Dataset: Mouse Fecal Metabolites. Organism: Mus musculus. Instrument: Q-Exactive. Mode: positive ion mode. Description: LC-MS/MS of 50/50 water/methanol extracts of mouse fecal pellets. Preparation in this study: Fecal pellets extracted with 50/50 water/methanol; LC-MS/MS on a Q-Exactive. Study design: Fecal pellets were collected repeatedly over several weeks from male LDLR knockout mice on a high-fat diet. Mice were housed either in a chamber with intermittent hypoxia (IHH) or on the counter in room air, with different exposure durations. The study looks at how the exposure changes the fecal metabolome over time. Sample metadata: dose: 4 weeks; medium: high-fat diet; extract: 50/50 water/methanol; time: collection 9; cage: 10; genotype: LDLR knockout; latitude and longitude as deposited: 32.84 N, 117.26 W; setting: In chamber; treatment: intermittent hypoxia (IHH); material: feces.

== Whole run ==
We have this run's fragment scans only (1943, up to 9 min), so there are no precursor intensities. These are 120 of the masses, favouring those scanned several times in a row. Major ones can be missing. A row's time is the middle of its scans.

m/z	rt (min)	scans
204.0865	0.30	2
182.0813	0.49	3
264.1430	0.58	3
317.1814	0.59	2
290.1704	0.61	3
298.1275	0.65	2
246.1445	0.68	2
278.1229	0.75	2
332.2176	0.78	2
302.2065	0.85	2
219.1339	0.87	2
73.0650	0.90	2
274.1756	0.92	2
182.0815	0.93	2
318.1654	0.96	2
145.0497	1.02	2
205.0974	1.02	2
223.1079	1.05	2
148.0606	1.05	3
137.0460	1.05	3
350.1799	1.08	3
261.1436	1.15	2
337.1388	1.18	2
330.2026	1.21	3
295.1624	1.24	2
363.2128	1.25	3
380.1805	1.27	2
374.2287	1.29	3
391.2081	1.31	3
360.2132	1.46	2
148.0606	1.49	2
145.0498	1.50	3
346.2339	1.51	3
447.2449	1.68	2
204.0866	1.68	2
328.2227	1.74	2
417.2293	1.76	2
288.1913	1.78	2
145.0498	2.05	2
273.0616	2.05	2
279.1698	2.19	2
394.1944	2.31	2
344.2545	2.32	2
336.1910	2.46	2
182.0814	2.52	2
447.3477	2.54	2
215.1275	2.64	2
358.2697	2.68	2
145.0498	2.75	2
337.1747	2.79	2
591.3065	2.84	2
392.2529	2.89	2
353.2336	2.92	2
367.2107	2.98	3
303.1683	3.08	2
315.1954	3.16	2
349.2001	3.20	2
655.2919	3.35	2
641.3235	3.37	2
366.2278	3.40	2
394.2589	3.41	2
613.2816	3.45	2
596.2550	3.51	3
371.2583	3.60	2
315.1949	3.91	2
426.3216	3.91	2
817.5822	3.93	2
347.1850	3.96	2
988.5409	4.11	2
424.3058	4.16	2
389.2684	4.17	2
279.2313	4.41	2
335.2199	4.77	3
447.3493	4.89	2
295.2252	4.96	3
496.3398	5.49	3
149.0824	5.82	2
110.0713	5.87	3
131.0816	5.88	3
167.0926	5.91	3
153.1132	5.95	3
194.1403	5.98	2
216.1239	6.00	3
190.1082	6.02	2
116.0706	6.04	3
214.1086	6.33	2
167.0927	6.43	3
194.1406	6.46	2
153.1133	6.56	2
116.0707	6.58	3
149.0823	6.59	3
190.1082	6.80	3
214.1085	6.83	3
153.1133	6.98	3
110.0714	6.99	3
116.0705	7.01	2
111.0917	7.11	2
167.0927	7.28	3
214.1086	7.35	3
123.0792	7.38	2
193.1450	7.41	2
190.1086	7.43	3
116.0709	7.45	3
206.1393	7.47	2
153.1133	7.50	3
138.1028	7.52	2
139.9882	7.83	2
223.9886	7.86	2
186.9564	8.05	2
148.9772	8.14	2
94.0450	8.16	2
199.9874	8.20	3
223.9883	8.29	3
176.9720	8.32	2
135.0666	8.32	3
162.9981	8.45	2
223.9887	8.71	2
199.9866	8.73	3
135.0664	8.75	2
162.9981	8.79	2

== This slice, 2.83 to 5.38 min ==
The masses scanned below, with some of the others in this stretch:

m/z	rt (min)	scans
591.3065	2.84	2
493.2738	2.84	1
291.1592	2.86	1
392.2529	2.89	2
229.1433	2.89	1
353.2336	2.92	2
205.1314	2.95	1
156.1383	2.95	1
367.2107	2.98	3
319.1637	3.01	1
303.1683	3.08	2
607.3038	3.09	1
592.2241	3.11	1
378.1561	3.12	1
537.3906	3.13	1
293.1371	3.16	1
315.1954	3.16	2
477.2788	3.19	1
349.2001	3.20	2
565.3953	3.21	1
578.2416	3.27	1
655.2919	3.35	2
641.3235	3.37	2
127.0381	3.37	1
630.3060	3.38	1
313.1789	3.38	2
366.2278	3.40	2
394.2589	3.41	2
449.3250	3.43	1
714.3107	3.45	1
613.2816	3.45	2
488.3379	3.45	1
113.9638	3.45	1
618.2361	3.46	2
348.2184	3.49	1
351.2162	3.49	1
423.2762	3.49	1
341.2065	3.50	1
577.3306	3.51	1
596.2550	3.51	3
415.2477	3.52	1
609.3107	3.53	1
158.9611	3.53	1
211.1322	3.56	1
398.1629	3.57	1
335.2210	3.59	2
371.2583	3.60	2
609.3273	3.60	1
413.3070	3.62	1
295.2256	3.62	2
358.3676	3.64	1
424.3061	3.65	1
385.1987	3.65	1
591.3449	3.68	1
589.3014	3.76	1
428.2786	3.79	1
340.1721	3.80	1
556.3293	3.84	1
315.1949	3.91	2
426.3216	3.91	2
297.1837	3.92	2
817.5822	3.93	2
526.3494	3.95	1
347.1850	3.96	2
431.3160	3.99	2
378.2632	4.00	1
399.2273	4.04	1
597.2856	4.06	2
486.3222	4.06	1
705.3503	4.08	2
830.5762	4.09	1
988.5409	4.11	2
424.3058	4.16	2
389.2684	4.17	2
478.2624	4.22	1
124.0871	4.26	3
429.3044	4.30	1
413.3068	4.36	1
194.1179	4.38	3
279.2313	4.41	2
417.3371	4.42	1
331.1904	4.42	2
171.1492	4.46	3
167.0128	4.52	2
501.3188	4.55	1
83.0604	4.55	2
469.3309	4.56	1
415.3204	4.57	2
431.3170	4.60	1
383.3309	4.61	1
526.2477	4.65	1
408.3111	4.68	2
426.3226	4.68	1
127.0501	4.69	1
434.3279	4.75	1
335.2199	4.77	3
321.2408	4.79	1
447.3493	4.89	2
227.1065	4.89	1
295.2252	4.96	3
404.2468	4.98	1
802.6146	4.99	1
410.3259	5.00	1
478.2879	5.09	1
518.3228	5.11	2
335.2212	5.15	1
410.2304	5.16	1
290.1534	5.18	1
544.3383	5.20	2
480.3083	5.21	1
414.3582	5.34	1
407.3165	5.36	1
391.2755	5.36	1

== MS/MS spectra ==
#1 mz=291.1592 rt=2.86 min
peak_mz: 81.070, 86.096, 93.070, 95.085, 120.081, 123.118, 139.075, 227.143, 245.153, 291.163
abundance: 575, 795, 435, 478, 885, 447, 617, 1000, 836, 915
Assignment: Mass differences fit CH2O2 to 245.153, CH2O2 + H2O to 227.143. Low-mass fragments fit 120.081 C8H10N+, 95.085 C7H11+, 93.070 C7H9+, 86.096 C5H12N+, 81.070 C6H9+. Often a marker: 120.081 (phenylalanine immonium), 86.096 (leucine or isoleucine immonium); isomers are possible. No confident formula. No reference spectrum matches.

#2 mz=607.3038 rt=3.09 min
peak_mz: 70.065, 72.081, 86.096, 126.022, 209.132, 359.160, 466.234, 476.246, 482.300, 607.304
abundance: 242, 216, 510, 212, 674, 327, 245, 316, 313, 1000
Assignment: Low-mass fragments fit 86.096 C5H12N+, 72.081 C4H10N+, 70.065 C4H8N+. Often a marker: 86.096 (leucine or isoleucine immonium), 70.065 (proline immonium); isomers are possible. No confident formula. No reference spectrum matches.

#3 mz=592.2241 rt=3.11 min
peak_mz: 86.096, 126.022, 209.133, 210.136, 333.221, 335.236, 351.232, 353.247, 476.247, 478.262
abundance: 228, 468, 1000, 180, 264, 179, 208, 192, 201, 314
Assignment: Ion formula probably C26H42NO10S2+. This ion alone may not settle the call.
Assigned peaks: m/z 86.096 C5H12N+ | m/z 126.022 C2H8NO3S+ | m/z 209.133 C16H17+ | m/z 333.221 C24H29O+ | m/z 335.236 C24H31O+ | m/z 351.232 C24H31O2+ | m/z 353.247 C24H33O2+ | m/z 476.247 C22H38NO10+ | m/z 478.262 C22H40NO10+

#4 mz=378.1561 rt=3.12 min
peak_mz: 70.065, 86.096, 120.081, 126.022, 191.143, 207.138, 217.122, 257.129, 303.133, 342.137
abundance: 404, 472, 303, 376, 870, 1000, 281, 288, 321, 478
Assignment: Ion formula probably C16H28NO7S+.
Assigned peaks: m/z 70.065 C4H8N+ | m/z 86.096 C5H12N+ | m/z 120.081 C8H10N+ | m/z 126.022 C2H8NO3S+ | m/z 191.143 C13H19O+ | m/z 207.138 C13H19O2+ | m/z 217.122 C14H17O2+ | m/z 303.133 C13H21NO7+• | m/z 342.137 C16H24NO5S+ (loss of 2 H2O)

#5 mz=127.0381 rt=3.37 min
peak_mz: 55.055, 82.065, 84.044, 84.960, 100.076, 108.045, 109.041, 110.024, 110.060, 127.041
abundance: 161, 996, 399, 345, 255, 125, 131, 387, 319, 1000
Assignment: Low-mass fragments fit 55.055 C4H7+. No confident formula. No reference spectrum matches.

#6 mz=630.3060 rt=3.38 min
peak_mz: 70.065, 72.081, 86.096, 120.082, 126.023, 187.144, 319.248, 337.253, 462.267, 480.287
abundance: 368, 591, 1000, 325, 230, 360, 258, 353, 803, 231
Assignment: Ion formula probably C26H52N3O10S2+. This ion alone may not settle the call.
Assigned peaks: m/z 70.065 C4H8N+ | m/z 72.081 C4H10N+ | m/z 86.096 C5H12N+ | m/z 187.144 C9H19N2O2+ | m/z 462.267 C22H40NO9+ | m/z 480.287 C25H42N3O4S+

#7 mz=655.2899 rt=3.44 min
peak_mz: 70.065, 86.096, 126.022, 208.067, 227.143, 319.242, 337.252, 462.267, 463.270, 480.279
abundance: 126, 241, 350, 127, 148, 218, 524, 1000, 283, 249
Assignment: Likely formula C28H47NO11S2 ([M+NH4]+, ion C28H51N2O11S2+). Likely class: Steroids and steroid derivatives.
Assigned peaks: m/z 70.065 C4H8N+ | m/z 86.096 C5H12N+ | m/z 126.022 C2H8NO3S+ | m/z 208.067 C10H12N2OS+• | m/z 227.143 C16H19O+

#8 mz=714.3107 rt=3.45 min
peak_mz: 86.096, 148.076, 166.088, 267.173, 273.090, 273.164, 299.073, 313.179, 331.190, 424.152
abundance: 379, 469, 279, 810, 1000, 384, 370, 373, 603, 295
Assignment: Low-mass fragments fit 86.096 C5H12N+. Often a marker: 86.096 (leucine or isoleucine immonium); isomers are possible. No confident formula. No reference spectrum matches.

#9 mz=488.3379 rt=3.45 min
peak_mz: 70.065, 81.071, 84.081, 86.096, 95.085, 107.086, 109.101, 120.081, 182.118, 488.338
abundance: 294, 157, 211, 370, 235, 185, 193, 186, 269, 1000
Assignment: Ion formula probably C29H46NO5+. This scan alone may not settle the call.
Assigned peaks: m/z 70.065 C4H8N+ | m/z 81.071 C6H9+ | m/z 84.081 C5H10N+ | m/z 86.096 C5H12N+ | m/z 95.085 C7H11+ | m/z 107.086 C8H11+ | m/z 109.101 C8H13+ | m/z 120.081 C8H10N+ | m/z 182.118 C10H16NO2+ | m/z 488.338 precursor

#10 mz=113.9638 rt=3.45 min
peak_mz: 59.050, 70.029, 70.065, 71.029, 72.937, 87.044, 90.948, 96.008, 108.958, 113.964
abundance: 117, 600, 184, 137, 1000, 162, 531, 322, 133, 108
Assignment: Probably not a sample metabolite as such: iron adduct ion, FeC2H4NO+.

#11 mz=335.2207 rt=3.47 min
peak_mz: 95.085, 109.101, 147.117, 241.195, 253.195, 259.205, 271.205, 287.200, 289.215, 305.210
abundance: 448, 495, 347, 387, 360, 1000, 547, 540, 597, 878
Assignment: Likely formula C20H30O4 ([M+H]+, ion C20H31O4+).
Assigned peaks: m/z 95.085 C7H11+ | m/z 109.101 C8H13+ | m/z 147.117 C11H15+ | m/z 241.195 C18H25+ (loss of C2H6O4) | m/z 253.195 C19H25+ | m/z 259.205 C18H27O+ (loss of C2H4O3) | m/z 271.205 C19H27O+ (loss of CH2O2 + H2O) | m/z 287.200 C19H27O2+ (loss of CH4O2) | m/z 289.215 C19H29O2+ (loss of CH2O2) | m/z 305.210 C19H29O3+ (loss of CH2O)

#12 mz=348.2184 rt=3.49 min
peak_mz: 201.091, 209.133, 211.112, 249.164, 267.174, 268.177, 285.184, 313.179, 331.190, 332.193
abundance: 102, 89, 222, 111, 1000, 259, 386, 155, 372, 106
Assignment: Likely formula C20H26O4 ([M+NH4]+, ion C20H30NO4+). This scan alone may not settle the call.
Candidates for C20H26O4 [M+NH4]+, with the chance of each: 15-Hydroxy-7-oxodehydroabietic acid, CC(C)(O)c1ccc2c(c1)C(=O)CC1C(C)(C(=O)O)CCCC21C 0.10 | C=C1C(=O)C23CCC4C(C)(C(=O)O)CCCC4(C)C2=CCC1(O)C3 0.04 | C=C1C(=O)C23CCC4C5(C)CCCC4(OC5=O)C2(C)CCC1(O)C3 0.03 | something else 0.83
Assigned peaks: m/z 201.091 C13H13O2+ | m/z 249.164 C19H21+ | m/z 267.174 C19H23O+ | m/z 285.184 C19H25O2+ (loss of CH5NO2) | m/z 313.179 C20H25O3+ (loss of H2O + NH3) | m/z 331.190 C20H27O4+ (loss of NH3)

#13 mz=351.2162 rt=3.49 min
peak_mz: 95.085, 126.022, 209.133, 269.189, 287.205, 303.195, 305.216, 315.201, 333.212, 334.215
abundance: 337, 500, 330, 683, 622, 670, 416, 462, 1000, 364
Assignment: Low-mass fragments fit 95.085 C7H11+. No confident formula. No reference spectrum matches.

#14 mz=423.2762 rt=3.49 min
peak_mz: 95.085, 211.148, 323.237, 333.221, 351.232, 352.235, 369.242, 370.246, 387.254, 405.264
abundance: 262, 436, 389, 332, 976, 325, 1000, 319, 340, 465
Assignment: Mass differences fit H2O to 405.264, 2 H2O to 387.254. Low-mass fragments fit 95.085 C7H11+. Tentative formulas, best first: C25H35N4O2+, score 0.21. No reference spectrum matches.

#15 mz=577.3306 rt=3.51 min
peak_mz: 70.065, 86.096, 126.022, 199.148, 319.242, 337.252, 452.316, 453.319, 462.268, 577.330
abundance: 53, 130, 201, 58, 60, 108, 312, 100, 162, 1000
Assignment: Ion formula probably C31H49N2O6S+. Likely class: Steroids and steroid derivatives.
Assigned peaks: m/z 70.065 C4H8N+ | m/z 86.096 C5H12N+ | m/z 126.022 C2H8NO3S+ | m/z 199.148 C15H19+ | m/z 452.316 C29H42NO3+ | m/z 462.268 C26H40NO4S+ | m/z 577.330 precursor

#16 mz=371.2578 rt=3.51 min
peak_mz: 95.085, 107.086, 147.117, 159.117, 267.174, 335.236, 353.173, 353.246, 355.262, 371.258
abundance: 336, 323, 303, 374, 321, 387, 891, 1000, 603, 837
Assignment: Mass differences fit H2O to 353.246, 2 H2O to 335.236. Low-mass fragments fit 159.117 C12H15+, 147.117 C11H15+, 107.086 C8H11+, 95.085 C7H11+. No confident formula. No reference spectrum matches.

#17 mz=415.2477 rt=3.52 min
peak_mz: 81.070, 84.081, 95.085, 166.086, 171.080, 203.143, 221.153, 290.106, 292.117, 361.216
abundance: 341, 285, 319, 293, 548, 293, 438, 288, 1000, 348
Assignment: Mass differences fit 3 H2O to 361.216. Low-mass fragments fit 95.085 C7H11+, 84.081 C5H10N+, 81.070 C6H9+. Often a marker: 84.081 (lysine or pipecolate immonium); isomers are possible. No confident formula. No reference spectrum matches.

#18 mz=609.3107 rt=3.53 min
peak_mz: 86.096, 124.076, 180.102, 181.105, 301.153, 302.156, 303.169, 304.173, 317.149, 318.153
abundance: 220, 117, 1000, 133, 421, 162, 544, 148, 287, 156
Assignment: Low-mass fragments fit 86.096 C5H12N+. Often a marker: 86.096 (leucine or isoleucine immonium); isomers are possible. No confident formula. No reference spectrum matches.

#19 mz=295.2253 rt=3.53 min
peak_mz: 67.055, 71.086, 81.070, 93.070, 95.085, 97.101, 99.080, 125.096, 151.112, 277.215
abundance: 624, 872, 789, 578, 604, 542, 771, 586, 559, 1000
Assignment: Likely formula C18H30O3 ([M+H]+, ion C18H31O3+).
Assigned peaks: m/z 67.055 C5H7+ | m/z 71.086 C5H11+ | m/z 81.070 C6H9+ | m/z 93.070 C7H9+ | m/z 95.085 C7H11+ | m/z 97.101 C7H13+ | m/z 99.080 C6H11O+ | m/z 125.096 C8H13O+ | m/z 151.112 C10H15O+ | m/z 277.215 C18H29O2+ (loss of H2O)

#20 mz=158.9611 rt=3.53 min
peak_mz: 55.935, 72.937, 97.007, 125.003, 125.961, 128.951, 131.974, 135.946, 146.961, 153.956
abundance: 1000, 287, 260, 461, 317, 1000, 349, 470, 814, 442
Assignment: Likely inorganic or metal-containing ion.

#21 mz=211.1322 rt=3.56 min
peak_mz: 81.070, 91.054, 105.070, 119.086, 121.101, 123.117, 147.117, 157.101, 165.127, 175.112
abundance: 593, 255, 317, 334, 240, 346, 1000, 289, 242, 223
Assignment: A weak lead: FA 12:2;O2, C12H20O4, [M+H-H2O]+.
Assigned peaks: m/z 81.070 C6H9+ | m/z 91.054 C7H7+ | m/z 105.070 C8H9+ | m/z 119.086 C9H11+ (loss of C3H8O3) | m/z 121.101 C9H13+ (loss of C3H6O3) | m/z 123.117 C9H15+ (loss of C3H4O3) | m/z 147.117 C11H15+ (loss of CH2O2 + H2O) | m/z 157.101 C12H13+ (loss of 3 H2O) | m/z 165.127 C11H17O+ (loss of CH2O2) | m/z 175.112 C12H15O+ (loss of 2 H2O)

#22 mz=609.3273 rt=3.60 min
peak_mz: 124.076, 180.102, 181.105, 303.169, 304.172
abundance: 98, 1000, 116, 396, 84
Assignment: Ion formula probably C33H45N4O7+. Likely class: Tetrapyrroles and derivatives.
Assigned peaks: m/z 124.076 C7H10NO+ | m/z 180.102 C10H14NO2+ | m/z 303.169 C17H23N2O3+

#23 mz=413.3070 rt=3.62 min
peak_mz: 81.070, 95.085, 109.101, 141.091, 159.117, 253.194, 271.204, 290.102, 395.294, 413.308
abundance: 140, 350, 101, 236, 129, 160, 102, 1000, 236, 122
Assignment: The ion is C27H41O3+. Likely class: Steroids and steroid derivatives.
Assigned peaks: m/z 81.070 C6H9+ | m/z 95.085 C7H11+ | m/z 109.101 C8H13+ | m/z 141.091 C8H13O2+ | m/z 159.117 C12H15+ | m/z 253.194 C19H25+ | m/z 271.204 C19H27O+ | m/z 395.294 C27H39O2+ (loss of H2O) | m/z 413.308 precursor

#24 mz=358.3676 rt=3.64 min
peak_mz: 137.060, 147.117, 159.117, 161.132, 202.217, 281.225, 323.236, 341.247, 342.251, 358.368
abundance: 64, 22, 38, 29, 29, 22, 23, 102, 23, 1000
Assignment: Ion formula probably C22H48NO2+. This scan alone may not settle the call.

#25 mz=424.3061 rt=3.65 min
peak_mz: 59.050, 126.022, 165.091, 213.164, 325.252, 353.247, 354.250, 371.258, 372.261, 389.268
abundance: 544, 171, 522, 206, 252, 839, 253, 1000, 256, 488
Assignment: Likely 3-alpha-7-beta-12-keto, CC(CCC(=O)O)C1CCC2C3C(O)CC4CC(O)CCC4(C)C3CC(=O)C12C or a close isomer (C24H38O5, [M+NH4]+). Likely class: Steroids and steroid derivatives.
Candidates for C24H38O5 [M+NH4]+, with the chance of each: 3-alpha-7-beta-12-keto, CC(CCC(=O)O)C1CCC2C3C(O)CC4CC(O)CCC4(C)C3CC(=O)C12C 0.40 | 3alpha,12beta-Dihydroxy-11-oxo-5beta-cholan-24-oic Acid, CC(CCC(=O)O)C1CCC2C3CCC4CC(O)CCC4(C)C3C(=O)C(O)C12C 0.10 | CC(CCC(=O)O)C1CCC2C3OC(=O)CC4CC(O)CCC4(C)C3CCC12C 0.04 | something else 0.46
Assigned peaks: m/z 59.050 C3H7O+ | m/z 165.091 C10H13O2+ | m/z 213.164 C16H21+ | m/z 325.252 C23H33O+ | m/z 353.247 C24H33O2+ | m/z 371.258 C24H35O3+ (loss of 2 H2O + NH3) | m/z 389.268 C24H37O4+ (loss of H2O + NH3)

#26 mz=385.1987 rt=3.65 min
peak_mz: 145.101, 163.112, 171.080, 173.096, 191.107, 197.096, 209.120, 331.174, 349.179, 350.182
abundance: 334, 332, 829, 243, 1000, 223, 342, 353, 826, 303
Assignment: Mass differences fit 2 H2O to 349.179. Low-mass fragments fit 145.101 C11H13+. No confident formula. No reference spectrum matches.

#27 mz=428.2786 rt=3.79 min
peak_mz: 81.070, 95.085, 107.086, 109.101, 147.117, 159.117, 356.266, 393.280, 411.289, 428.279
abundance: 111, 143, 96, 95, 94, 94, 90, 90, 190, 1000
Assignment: Ion formula probably C26H38NO4+. This ion alone may not settle the call.
Assigned peaks: m/z 81.070 C6H9+ | m/z 95.085 C7H11+ | m/z 107.086 C8H11+ | m/z 109.101 C8H13+ | m/z 147.117 C11H15+ | m/z 159.117 C12H15+ | m/z 428.279 precursor

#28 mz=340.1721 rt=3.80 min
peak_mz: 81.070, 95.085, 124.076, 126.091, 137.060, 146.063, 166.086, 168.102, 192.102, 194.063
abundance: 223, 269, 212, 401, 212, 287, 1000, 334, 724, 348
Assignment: Low-mass fragments fit 95.085 C7H11+, 81.070 C6H9+. No confident formula. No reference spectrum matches.

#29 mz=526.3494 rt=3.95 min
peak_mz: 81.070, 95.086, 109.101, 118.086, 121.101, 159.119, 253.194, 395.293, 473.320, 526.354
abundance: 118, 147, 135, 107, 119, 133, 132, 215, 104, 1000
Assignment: Ion formula probably C30H49NNaO5+. This ion alone may not settle the call.
Assigned peaks: m/z 81.070 C6H9+ | m/z 95.086 C7H11+ | m/z 109.101 C8H13+ | m/z 118.086 C5H12NO2+ | m/z 121.101 C9H13+ | m/z 526.354 precursor

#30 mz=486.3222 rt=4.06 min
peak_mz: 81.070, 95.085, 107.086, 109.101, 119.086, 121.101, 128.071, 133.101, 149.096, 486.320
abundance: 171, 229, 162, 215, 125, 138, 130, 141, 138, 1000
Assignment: Ion formula probably C29H44NO5+.
Assigned peaks: m/z 81.070 C6H9+ | m/z 95.085 C7H11+ | m/z 107.086 C8H11+ | m/z 109.101 C8H13+ | m/z 119.086 C9H11+ | m/z 121.101 C9H13+ | m/z 128.071 C6H10NO2+ | m/z 133.101 C10H13+ | m/z 149.096 C10H13O+ | m/z 486.320 precursor

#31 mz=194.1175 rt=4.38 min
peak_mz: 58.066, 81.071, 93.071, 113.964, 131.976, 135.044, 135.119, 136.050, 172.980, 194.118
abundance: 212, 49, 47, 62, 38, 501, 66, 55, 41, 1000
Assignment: Likely formula C11H15NO2 ([M+H]+, ion C11H16NO2+). This scan alone may not settle the call.
Assigned peaks: m/z 58.066 C3H8N+ | m/z 81.071 C6H9+ | m/z 93.071 C7H9+ | m/z 135.044 C8H7O2+ (loss of C3H9N) | m/z 194.118 precursor

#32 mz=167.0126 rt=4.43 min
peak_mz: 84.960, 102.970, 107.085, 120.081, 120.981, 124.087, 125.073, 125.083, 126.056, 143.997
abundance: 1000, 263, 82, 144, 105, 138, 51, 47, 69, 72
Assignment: Probably not a sample metabolite as such: calcium adduct ion, CaC5H7N2O2+. This scan alone may not settle the call.

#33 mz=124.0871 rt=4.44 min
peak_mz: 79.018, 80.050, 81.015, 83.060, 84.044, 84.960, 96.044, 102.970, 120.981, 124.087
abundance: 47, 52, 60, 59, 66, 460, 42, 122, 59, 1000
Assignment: Ion formula probably C6H10N3+. Possibly formed in the source.

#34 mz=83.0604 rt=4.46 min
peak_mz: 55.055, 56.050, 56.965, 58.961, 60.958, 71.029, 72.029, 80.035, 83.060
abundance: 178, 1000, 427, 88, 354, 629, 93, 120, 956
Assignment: The ion is C4H7N2+. This scan alone may not settle the call.

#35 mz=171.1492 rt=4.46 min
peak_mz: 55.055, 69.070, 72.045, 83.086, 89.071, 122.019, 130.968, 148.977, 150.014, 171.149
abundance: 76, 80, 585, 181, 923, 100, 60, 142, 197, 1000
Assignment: Tentatively 3-Cyclohexyl-1,1-dimethylurea, CN(C)C(=O)NC1CCCCC1 (C9H18N2O, [M+H]+). Likely class: Organic carbonic acids and derivatives.
Candidates for C9H18N2O [M+H]+, with the chance of each: 3-Cyclohexyl-1,1-dimethylurea, CN(C)C(=O)NC1CCCCC1 0.63 | something else 0.37
Assigned peaks: m/z 55.055 C4H7+ | m/z 69.070 C5H9+ | m/z 72.045 C3H6NO+ (loss of C6H13N) | m/z 83.086 C6H11+ (loss of C3H8N2O) | m/z 89.071 C3H9N2O+ (loss of C6H10) | m/z 171.149 precursor

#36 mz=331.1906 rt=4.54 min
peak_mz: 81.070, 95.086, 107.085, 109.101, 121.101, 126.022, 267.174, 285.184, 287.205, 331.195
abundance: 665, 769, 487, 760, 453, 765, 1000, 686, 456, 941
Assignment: Mass differences fit CH2O2 to 285.184, CH2O2 + H2O to 267.174. Low-mass fragments fit 121.101 C9H13+, 109.101 C8H13+, 107.085 C8H11+, 95.086 C7H11+, 81.070 C6H9+. No confident formula. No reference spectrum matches.

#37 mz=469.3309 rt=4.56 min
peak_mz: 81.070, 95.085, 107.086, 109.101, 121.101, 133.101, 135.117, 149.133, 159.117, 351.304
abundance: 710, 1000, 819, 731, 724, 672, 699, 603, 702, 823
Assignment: Likely formula C30H44O4 ([M+H]+, ion C30H45O4+). This scan alone may not settle the call.
Assigned peaks: m/z 81.070 C6H9+ | m/z 95.085 C7H11+ | m/z 107.086 C8H11+ | m/z 109.101 C8H13+ | m/z 121.101 C9H13+ | m/z 133.101 C10H13+ | m/z 135.117 C10H15+ | m/z 149.133 C11H17+ | m/z 159.117 C12H15+ | m/z 351.304 C26H39+

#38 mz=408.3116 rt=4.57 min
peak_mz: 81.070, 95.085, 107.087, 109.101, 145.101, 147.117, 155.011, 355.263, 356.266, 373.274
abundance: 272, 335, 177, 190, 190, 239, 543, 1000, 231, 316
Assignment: Likely formula C24H38O4 ([M+NH4]+, ion C24H42NO4+). Likely class: Steroids and steroid derivatives.
Candidates for C24H38O4 [M+NH4]+, with the chance of each: Apocholic acid, CC(CCC(=O)O)C1CCC2=C3CCC4CC(O)CCC4(C)C3CC(O)C21C 0.21 | something else 0.79
Assigned peaks: m/z 81.070 C6H9+ | m/z 95.085 C7H11+ | m/z 107.087 C8H11+ | m/z 109.101 C8H13+ | m/z 145.101 C11H13+ | m/z 147.117 C11H15+ | m/z 355.263 C24H35O2+ (loss of 2 H2O + NH3) | m/z 373.274 C24H37O3+ (loss of H2O + NH3)

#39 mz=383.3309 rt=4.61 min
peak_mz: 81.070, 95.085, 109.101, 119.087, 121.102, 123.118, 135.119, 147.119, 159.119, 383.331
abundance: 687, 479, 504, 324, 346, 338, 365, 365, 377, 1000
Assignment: The ion is C27H43O+. This scan alone may not settle the call.

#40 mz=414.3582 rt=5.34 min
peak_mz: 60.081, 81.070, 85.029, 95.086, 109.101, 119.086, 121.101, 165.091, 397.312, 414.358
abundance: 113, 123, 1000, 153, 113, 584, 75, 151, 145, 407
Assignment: Level 3: CAR 17:0 | C24H47NO4 | [M+H]+. The spectrum gives chain length, not branching or attachment site.
Assigned peaks: m/z 60.081 C3H10N+ | m/z 81.070 C6H9+ | m/z 85.029 C4H5O2+ | m/z 95.086 C7H11+ | m/z 109.101 C8H13+ | m/z 119.086 C9H11+ | m/z 121.101 C9H13+ | m/z 165.091 C10H13O2+ | m/z 414.358 precursor

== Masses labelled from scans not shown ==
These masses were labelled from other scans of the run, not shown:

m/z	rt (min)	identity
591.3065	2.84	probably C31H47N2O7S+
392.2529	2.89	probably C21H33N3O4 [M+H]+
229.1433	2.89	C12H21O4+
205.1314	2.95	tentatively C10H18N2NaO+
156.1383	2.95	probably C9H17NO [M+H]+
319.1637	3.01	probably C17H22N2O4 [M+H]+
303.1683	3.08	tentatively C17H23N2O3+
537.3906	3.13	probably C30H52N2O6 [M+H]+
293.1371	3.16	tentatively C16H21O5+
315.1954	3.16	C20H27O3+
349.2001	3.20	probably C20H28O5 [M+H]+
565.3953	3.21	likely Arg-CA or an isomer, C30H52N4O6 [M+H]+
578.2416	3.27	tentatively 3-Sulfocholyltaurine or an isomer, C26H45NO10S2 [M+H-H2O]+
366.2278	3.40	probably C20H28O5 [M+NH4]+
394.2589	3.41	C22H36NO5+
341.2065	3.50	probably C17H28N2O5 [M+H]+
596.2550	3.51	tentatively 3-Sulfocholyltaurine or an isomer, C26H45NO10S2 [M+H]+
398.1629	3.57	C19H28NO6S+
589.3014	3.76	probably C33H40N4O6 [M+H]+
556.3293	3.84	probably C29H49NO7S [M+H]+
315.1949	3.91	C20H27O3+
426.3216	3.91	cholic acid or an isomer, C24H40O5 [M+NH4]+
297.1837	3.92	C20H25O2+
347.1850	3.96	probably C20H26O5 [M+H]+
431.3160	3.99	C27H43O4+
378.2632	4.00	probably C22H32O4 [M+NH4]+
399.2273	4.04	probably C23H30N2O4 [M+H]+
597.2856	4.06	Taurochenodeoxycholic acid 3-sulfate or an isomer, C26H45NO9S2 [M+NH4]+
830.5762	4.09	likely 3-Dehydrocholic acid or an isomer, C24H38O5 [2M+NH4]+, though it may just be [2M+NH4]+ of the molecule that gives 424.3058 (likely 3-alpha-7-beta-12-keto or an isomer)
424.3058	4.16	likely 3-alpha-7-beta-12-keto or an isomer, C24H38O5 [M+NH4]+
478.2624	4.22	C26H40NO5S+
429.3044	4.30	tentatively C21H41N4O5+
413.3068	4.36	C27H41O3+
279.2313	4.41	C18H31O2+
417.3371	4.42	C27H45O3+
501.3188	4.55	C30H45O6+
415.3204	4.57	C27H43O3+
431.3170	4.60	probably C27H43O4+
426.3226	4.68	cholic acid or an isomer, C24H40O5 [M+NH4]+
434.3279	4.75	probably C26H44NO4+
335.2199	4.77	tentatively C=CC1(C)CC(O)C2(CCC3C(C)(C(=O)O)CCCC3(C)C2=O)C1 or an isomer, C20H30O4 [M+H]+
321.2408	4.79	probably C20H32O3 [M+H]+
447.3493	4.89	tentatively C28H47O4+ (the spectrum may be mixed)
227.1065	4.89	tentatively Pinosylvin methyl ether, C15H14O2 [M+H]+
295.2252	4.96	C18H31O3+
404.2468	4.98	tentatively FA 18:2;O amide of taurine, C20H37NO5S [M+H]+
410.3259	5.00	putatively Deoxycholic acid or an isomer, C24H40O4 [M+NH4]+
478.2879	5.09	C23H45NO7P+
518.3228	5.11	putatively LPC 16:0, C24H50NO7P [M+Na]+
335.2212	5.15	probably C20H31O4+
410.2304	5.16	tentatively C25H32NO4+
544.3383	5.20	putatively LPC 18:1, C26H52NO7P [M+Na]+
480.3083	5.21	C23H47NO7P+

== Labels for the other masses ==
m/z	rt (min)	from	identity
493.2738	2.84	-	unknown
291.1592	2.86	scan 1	unknown
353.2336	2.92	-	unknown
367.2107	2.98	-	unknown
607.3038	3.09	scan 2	unknown
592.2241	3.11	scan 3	tentatively C26H42NO10S2+
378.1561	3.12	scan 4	tentatively C16H28NO7S+
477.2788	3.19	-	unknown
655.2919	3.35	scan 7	probably C28H47NO11S2 [M+NH4]+
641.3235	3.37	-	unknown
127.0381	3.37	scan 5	unknown
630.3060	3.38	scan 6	tentatively C26H52N3O10S2+
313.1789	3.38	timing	probably [M+H-2H2O]+ of the molecule that gives 366.2278 (C20H28O5)
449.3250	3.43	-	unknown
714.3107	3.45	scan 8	unknown
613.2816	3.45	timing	probably [M+NH4]+ of the molecule that gives 596.2550 (tentatively 3-Sulfocholyltaurine or an isomer)
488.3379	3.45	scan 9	tentatively C29H46NO5+
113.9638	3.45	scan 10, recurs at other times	probably an iron adduct ion (perhaps background, or a peak's tail)
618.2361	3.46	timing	probably [M+Na]+ of the molecule that gives 596.2550 (tentatively 3-Sulfocholyltaurine or an isomer)
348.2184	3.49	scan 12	probably C20H26O4 [M+NH4]+
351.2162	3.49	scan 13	unknown
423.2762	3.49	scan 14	unknown
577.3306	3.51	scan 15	tentatively C31H49N2O6S+
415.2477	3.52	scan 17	unknown
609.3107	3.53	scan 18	unknown
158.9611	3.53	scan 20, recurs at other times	probably an inorganic or metal-containing ion (perhaps background, or a peak's tail)
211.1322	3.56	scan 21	tentatively FA 12:2;O2, C12H20O4 [M+H-H2O]+
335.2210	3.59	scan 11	probably C20H30O4 [M+H]+
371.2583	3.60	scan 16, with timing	probably [M+H-2H2O]+ of the molecule that gives 424.3061 (likely 3-alpha-7-beta-12-keto or an isomer)
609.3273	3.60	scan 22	tentatively C33H45N4O7+
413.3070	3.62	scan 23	C27H41O3+
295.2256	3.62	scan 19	probably C18H30O3 [M+H]+
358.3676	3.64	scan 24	tentatively C22H48NO2+
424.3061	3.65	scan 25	likely 3-alpha-7-beta-12-keto or an isomer, C24H38O5 [M+NH4]+
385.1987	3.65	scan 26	unknown
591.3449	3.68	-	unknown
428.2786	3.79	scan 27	tentatively C26H38NO4+
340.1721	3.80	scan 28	unknown
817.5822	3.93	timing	probably [2M+H]+ of the molecule that gives 426.3216 (cholic acid or an isomer)
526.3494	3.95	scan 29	tentatively C30H49NNaO5+
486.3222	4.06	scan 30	tentatively C29H44NO5+
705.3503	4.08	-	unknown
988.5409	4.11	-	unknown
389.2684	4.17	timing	probably [M+H-H2O]+ of the molecule that gives 424.3058 (likely 3-alpha-7-beta-12-keto or an isomer)
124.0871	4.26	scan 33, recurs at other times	tentatively C6H10N3+ (perhaps background, or a peak's tail)
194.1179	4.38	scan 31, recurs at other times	probably C11H15NO2 [M+H]+ (perhaps background, or a peak's tail)
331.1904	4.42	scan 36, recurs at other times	unknown (perhaps background, or a peak's tail)
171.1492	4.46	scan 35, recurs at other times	tentatively 3-Cyclohexyl-1,1-dimethylurea, C9H18N2O [M+H]+ (perhaps background, or a peak's tail)
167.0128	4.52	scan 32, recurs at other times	probably a calcium adduct ion (perhaps background, or a peak's tail)
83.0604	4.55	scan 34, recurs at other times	probably C4H7N2+ (perhaps background, or a peak's tail)
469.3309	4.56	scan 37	probably C30H44O4 [M+H]+
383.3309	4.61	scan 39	probably C27H43O+
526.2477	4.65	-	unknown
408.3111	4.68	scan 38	probably C24H38O4 [M+NH4]+
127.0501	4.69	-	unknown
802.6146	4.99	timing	probably [2M+NH4]+ of the molecule that gives 410.3259 (putatively Deoxycholic acid or an isomer)
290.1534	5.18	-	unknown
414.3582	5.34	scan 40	CAR 17:0, C24H47NO4 [M+H]+
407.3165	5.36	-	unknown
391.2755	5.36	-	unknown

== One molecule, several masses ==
- At 3.40 min, 2 masses probably come from one molecule, C20H28O5: 366.2278 [M+NH4]+ and 313.1789 [M+H-2H2O]+.
- At 3.51 min, 3 masses probably come from one molecule, tentatively 3-Sulfocholyltaurine or an isomer (C26H45NO10S2): 596.2550 [M+H]+, 618.2361 [M+Na]+ and 613.2816 [M+NH4]+.
- At 3.65 min, 2 masses probably come from one molecule, likely 3-alpha-7-beta-12-keto or an isomer (C24H38O5): 424.3061 [M+NH4]+ and 371.2583 [M+H-2H2O]+.
- At 3.91 min, 2 masses probably come from one molecule, cholic acid or an isomer (C24H40O5): 426.3216 [M+NH4]+ and 817.5822 [2M+H]+.
- At 4.16 min, 2 masses probably come from one molecule, likely 3-alpha-7-beta-12-keto or an isomer (C24H38O5): 424.3058 [M+NH4]+ and 389.2684 [M+H-H2O]+.
- At 5.00 min, 2 masses probably come from one molecule, putatively Deoxycholic acid or an isomer (C24H40O4): 410.3259 [M+NH4]+ and 802.6146 [2M+NH4]+.